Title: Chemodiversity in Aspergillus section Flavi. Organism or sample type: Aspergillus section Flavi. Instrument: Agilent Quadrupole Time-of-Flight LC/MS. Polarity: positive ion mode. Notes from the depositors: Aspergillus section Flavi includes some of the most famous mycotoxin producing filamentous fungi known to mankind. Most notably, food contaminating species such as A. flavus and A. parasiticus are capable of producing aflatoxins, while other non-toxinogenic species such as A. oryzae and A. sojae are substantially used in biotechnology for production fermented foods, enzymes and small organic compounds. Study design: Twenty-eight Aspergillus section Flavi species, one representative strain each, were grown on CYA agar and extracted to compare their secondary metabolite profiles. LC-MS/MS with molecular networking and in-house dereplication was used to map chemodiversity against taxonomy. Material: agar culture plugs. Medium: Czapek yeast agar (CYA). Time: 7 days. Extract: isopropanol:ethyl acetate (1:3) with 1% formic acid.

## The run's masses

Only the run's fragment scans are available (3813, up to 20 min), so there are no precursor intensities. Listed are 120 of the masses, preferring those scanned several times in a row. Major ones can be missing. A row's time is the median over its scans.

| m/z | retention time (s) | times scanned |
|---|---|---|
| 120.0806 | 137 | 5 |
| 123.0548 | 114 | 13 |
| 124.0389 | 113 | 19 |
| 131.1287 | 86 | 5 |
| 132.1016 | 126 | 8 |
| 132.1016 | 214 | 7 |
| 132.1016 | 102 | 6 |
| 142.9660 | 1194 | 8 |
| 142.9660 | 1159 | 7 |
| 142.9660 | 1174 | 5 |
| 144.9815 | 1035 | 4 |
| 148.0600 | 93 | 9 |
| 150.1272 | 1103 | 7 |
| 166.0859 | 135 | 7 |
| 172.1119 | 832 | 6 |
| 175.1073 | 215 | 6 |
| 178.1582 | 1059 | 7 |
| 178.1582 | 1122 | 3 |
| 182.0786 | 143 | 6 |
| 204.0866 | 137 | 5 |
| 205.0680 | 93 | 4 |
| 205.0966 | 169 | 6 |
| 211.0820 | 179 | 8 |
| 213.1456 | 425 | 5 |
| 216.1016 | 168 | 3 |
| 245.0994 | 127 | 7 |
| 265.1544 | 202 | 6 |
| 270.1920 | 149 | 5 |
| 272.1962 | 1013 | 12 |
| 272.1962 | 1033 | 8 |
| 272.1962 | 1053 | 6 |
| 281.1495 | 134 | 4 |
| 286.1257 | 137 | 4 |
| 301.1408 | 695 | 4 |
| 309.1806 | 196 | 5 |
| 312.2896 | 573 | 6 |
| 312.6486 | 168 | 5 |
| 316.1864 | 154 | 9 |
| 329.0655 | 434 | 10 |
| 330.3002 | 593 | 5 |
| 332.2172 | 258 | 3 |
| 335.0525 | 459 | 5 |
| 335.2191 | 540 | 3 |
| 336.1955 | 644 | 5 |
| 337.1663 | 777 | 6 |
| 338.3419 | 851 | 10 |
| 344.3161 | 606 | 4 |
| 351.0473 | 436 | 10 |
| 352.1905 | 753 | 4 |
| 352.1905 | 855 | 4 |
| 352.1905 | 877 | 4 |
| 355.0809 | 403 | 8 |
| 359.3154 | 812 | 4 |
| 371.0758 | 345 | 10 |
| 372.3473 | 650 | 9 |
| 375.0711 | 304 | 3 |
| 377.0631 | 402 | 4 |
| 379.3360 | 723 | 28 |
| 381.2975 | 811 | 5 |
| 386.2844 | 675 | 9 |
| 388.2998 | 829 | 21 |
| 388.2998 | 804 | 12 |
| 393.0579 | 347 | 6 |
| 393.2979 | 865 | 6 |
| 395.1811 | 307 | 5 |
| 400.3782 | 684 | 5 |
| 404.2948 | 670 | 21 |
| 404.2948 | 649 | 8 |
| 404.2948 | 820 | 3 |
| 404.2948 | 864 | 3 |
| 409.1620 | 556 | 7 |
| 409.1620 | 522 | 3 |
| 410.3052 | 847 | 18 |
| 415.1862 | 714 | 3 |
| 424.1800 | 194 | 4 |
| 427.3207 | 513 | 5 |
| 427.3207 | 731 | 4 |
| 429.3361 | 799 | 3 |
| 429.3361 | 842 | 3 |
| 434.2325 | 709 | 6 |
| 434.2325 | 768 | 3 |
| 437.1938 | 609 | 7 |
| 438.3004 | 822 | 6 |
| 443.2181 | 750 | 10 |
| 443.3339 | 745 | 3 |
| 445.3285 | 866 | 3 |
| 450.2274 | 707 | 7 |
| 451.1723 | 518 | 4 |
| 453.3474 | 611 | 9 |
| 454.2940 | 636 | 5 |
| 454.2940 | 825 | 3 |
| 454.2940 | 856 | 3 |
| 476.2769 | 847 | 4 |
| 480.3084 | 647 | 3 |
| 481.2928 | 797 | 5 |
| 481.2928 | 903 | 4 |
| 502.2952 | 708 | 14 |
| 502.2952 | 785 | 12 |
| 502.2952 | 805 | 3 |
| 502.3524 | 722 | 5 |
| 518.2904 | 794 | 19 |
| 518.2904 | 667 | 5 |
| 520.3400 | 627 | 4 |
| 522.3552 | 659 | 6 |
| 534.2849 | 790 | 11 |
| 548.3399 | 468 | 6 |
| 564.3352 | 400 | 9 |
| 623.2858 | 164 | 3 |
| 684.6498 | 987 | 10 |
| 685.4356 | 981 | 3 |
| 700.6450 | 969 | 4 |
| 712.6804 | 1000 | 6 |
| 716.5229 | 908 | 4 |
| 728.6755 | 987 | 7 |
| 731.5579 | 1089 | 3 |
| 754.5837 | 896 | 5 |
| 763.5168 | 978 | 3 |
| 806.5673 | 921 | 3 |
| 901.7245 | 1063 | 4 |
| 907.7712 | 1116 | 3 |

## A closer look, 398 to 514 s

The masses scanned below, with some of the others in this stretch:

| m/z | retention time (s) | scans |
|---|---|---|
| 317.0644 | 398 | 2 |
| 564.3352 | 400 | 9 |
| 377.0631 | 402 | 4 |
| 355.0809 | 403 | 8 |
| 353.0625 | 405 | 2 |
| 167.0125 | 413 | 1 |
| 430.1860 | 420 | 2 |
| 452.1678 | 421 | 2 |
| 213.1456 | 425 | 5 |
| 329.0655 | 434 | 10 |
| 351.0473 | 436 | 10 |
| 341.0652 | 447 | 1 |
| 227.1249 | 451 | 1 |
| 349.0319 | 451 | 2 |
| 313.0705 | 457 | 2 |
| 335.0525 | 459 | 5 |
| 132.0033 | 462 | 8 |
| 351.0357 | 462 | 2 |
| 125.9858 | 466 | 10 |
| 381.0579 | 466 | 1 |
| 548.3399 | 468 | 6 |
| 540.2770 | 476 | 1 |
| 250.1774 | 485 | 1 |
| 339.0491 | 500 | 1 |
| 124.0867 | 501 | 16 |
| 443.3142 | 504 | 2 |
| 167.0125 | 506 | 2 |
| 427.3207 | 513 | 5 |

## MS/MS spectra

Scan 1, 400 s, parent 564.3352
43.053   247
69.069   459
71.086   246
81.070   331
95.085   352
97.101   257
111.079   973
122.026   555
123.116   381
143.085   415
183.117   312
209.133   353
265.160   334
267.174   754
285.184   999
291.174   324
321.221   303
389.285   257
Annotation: Fragments with one fitting formula: 143.085 C11H11+, 123.116 C9H15+, 97.101 C7H13+, 95.085 C7H11+, 81.070 C6H9+, 71.086 C5H11+, 69.069 C5H9+, 43.053 C3H7+. Ranked ion formulas (unconfirmed): C31H50NO6S+, score 0.33.

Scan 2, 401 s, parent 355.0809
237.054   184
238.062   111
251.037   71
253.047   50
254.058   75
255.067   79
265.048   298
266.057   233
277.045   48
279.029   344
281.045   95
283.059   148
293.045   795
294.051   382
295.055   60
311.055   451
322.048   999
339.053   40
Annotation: C19H15O7+; most likely C19H14O7 as [M+H]+. No structure assigned.
Peak assignments:
- 311.055: C17H11O6+ loss of C2H4O
- 293.045: C17H9O5+ loss of C2H6O2
- 283.059: C16H11O5+ loss of C3H4O2
- 281.045: C16H9O5+ loss of C3H6O2
- 265.048: C16H9O4+ loss of C3H6O3
- 253.047: C15H9O4+
- 237.054: C15H9O3+

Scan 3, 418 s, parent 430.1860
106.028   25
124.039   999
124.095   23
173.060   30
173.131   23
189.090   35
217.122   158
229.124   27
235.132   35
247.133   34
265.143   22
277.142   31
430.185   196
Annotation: C23H28NO7+; most likely C23H27NO7 as [M+H]+. No structure assigned.
Peak assignments:
- 430.185: C23H28NO7+ (precursor)
- 217.122: C14H17O2+
- 124.039: C6H6NO2+

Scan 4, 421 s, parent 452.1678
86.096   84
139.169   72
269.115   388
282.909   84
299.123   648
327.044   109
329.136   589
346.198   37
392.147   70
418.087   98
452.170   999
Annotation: Comes out with scan 3, and together they fit one molecule, C23H27NO7, as [M+H]+ there and [M+Na]+ here. The ion is then C23H27NNaO7+.
Peak assignments:
- 452.170: C23H27NNaO7+ (precursor)
- 327.044: C15H12NaO7+
- 299.123: C16H20NaO4+
- 86.096: C5H12N+

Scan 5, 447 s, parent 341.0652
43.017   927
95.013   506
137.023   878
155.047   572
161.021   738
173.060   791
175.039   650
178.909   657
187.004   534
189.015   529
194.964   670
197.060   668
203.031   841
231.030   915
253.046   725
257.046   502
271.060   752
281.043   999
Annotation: Ion formula probably C18H13O7+.
Peak assignments:
- 281.043: C16H9O5+ loss of C2H4O2
- 271.060: C15H11O5+ loss of C3H2O2
- 257.046: C14H9O5+ loss of C4H4O2
- 231.030: C12H7O5+
- 197.060: C13H9O2+
- 175.039: C10H7O3+
- 173.060: C11H9O2+
- 155.047: C11H7O+
- 137.023: C7H5O3+
- 95.013: C5H3O2+
- 43.017: C2H3O+

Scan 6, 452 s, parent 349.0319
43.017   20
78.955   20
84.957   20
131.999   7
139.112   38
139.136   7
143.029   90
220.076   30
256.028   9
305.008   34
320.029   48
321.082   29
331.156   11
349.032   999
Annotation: Composition C17H10NaO7+; not identified further. This ion alone may not settle the call.

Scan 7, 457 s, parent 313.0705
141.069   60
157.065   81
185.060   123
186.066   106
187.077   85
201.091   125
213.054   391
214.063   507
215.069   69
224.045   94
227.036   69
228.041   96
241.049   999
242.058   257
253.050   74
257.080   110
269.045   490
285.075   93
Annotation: Aflatoxin b1, C17H12O6, [M+H]+, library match (level 2). SMILES COc1cc2c(c3oc(=O)c4c(c13)CCC4=O)C1C=COC1O2. Compound class: Coumarins and derivatives.
Peak assignments:
- 285.075: C16H13O5+ loss of CO
- 269.045: C15H9O5+ loss of C2H4O
- 257.080: C15H13O4+ loss of C2O2
- 253.050: C15H9O4+ loss of C2H4O2
- 241.049: C14H9O4+ loss of C3H4O2
- 215.069: C13H11O3+ loss of C4H2O3
- 213.054: C13H9O3+
- 185.060: C12H9O2+
- 157.065: C11H9O+
- 141.069: C11H9+

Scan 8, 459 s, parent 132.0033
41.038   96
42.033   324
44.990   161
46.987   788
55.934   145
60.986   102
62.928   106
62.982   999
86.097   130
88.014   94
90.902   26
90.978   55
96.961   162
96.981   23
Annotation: Reads as inorganic or metal-containing ion.

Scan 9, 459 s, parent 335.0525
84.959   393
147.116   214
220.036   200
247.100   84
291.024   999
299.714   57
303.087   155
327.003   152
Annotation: Comes out with scan 7, and together they fit one molecule, C17H12O6, as [M+H]+ there and [M+Na]+ here. [M+Na]+ of C17H12O6; best candidate, uncertain: Aflatoxin b1, COc1cc2c(c3oc(=O)c4c(c13)CCC4=O)C1C=COC1O2.
Peak assignments:
- 291.024: C15H8NaO5+ loss of C2H4O
Structure candidates for C17H12O6 [M+Na]+, most likely first:
- Aflatoxin b1, COc1cc2c(c3oc(=O)c4c(c13)CCC4=O)C1C=COC1O2, p=0.53
- something else, p=0.47

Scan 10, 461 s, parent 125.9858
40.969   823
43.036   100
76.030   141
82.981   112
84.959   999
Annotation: Reads as inorganic or metal-containing ion. A better scan would help confirm this.

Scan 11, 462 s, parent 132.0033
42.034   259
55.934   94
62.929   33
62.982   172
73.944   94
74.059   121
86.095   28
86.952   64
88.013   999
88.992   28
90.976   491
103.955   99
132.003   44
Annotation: Reads as inorganic or metal-containing ion. A better scan would help confirm this.

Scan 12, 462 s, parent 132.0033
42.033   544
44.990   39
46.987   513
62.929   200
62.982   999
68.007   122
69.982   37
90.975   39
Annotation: Reads as inorganic or metal-containing ion.

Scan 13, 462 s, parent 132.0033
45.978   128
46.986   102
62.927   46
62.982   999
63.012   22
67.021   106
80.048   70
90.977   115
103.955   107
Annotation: Reads as inorganic or metal-containing ion.

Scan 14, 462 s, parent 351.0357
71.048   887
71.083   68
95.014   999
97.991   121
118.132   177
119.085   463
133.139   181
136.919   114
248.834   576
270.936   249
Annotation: Fragments with one fitting formula: 119.085 C9H11+, 95.014 C5H3O2+.

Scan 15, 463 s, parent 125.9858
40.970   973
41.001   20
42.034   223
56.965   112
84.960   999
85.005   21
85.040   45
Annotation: Reads as inorganic or metal-containing ion.

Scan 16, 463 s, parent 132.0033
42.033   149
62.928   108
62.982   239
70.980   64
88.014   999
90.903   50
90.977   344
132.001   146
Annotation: Reads as inorganic or metal-containing ion. A better scan would help confirm this.

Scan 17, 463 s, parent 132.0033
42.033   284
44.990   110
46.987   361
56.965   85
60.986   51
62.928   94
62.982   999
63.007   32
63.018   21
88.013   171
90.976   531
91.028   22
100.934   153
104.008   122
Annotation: Reads as inorganic or metal-containing ion.

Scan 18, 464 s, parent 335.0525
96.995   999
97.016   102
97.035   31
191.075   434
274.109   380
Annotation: Comes out with scan 7, and together they fit one molecule, C17H12O6, as [M+H]+ there and [M+Na]+ here. So this ion is probably C17H12NaO6+.

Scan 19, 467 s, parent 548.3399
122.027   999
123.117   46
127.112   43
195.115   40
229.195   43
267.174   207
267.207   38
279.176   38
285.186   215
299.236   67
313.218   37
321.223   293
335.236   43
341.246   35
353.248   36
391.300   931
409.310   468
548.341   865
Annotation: C31H50NO5S+; most likely C31H49NO5S as [M+H]+. No structure assigned. Likely class: Steroids and steroid derivatives.
Peak assignments:
- 548.341: C31H50NO5S+ (precursor)
- 335.236: C24H31O+
- 299.236: C21H31O+
- 267.174: C19H23O+
- 229.195: C17H25+
- 195.115: C15H15+
- 127.112: C8H15O+
- 123.117: C9H15+
- 122.027: C3H8NO2S+

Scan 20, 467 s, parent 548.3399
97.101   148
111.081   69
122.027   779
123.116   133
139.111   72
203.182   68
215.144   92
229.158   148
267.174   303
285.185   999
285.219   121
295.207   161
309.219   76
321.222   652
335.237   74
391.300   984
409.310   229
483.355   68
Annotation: C31H50NO5S+; most likely C31H49NO5S as [M+H]+. No structure assigned. Likely class: Steroids and steroid derivatives.
Peak assignments:
- 309.219: C22H29O+
- 285.219: C20H29O+
- 267.174: C19H23O+
- 229.158: C16H21O+
- 215.144: C12H23OS+
- 203.182: C12H27S+
- 139.111: C9H15O+
- 123.116: C9H15+
- 122.027: C3H8NO2S+
- 111.081: C7H11O+
- 97.101: C7H13+

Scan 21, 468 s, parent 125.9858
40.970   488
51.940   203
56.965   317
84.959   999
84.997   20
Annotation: Reads as inorganic or metal-containing ion.

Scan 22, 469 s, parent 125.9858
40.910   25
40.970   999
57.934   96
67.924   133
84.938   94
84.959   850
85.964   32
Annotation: Reads as inorganic or metal-containing ion. A better scan would help confirm this.

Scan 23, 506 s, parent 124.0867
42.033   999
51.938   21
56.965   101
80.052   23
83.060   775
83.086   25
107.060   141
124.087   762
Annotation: Composition C6H10N3+; not identified further.
Peak assignments:
- 124.087: C6H10N3+ (precursor)
- 107.060: C6H7N2+ loss of NH3
- 83.060: C4H7N2+ loss of C2H3N
- 42.033: C2H4N+ loss of C4H6N2

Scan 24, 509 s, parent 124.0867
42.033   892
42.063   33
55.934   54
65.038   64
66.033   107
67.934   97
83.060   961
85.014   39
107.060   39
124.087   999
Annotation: Composition C6H10N3+; not identified further.
Peak assignments:
- 124.087: C6H10N3+ (precursor)
- 107.060: C6H7N2+ loss of NH3
- 83.060: C4H7N2+ loss of C2H3N
- 66.033: C4H4N+ loss of C2H6N2
- 65.038: C5H5+ loss of CH5N3
- 42.033: C2H4N+ loss of C4H6N2

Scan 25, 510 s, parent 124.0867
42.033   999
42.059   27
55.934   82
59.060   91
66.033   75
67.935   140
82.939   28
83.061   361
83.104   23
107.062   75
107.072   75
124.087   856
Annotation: Composition C6H10N3+; not identified further.
Peak assignments:
- 124.087: C6H10N3+ (precursor)
- 83.061: C4H7N2+ loss of C2H3N
- 66.033: C4H4N+ loss of C2H6N2
- 59.060: C2H7N2+ loss of C4H3N
- 42.033: C2H4N+ loss of C4H6N2

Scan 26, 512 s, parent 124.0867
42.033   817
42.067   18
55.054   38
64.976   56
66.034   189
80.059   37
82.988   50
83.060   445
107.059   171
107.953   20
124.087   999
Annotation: Composition C6H10N3+; not identified further.
Peak assignments:
- 124.087: C6H10N3+ (precursor)
- 83.060: C4H7N2+ loss of C2H3N
- 66.034: C4H4N+ loss of C2H6N2
- 55.054: C4H7+ loss of C2H3N3
- 42.033: C2H4N+ loss of C4H6N2

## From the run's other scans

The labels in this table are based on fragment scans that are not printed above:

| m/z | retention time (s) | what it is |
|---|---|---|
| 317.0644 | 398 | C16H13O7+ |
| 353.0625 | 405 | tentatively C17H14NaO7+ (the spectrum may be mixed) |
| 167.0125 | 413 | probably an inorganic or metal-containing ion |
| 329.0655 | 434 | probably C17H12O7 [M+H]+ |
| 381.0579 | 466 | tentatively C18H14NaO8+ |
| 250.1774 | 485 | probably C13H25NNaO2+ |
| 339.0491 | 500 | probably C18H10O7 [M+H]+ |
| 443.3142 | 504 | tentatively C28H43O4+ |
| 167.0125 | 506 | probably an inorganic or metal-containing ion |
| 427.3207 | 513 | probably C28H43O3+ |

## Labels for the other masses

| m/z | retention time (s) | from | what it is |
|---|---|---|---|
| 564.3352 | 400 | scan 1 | unlabelled |
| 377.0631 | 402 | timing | probably [M+Na]+ of the molecule that gives 355.0809 (C19H14O7) |
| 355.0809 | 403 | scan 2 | probably C19H14O7 [M+H]+ |
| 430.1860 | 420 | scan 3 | probably C23H27NO7 [M+H]+ |
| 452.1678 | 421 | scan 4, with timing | probably [M+Na]+ of the molecule that gives 430.1860 (C23H27NO7) |
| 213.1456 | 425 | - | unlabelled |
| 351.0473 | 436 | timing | probably [M+Na]+ of the molecule that gives 329.0655 (C17H12O7) |
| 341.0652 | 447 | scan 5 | tentatively C18H13O7+ |
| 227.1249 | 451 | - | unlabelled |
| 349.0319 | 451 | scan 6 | probably C17H10NaO7+ |
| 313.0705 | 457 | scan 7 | putatively Aflatoxin b1, C17H12O6 [M+H]+ |
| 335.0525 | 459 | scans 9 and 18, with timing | probably [M+Na]+ of the molecule that gives 313.0705 (putatively Aflatoxin b1) |
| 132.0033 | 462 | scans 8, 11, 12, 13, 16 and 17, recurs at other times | probably an inorganic or metal-containing ion (perhaps background, or a peak's tail) |
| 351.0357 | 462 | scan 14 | unlabelled |
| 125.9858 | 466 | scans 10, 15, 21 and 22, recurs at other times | probably an inorganic or metal-containing ion (perhaps background, or a peak's tail) |
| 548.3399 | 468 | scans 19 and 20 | probably C31H49NO5S [M+H]+ |
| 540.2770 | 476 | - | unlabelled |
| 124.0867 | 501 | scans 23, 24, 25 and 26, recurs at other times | C6H10N3+ (perhaps background, or a peak's tail) |

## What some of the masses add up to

- At 403 s, 2 masses probably come from one molecule, C19H14O7: 355.0809 [M+H]+ and 377.0631 [M+Na]+.
- At 420 s, 2 masses probably come from one molecule, C23H27NO7: 430.1860 [M+H]+ and 452.1678 [M+Na]+.
- At 434 s, 2 masses probably come from one molecule, C17H12O7: 329.0655 [M+H]+ and 351.0473 [M+Na]+.
- At 457 s, 2 masses probably come from one molecule, putatively Aflatoxin b1 (C17H12O6): 313.0705 [M+H]+ and 335.0525 [M+Na]+.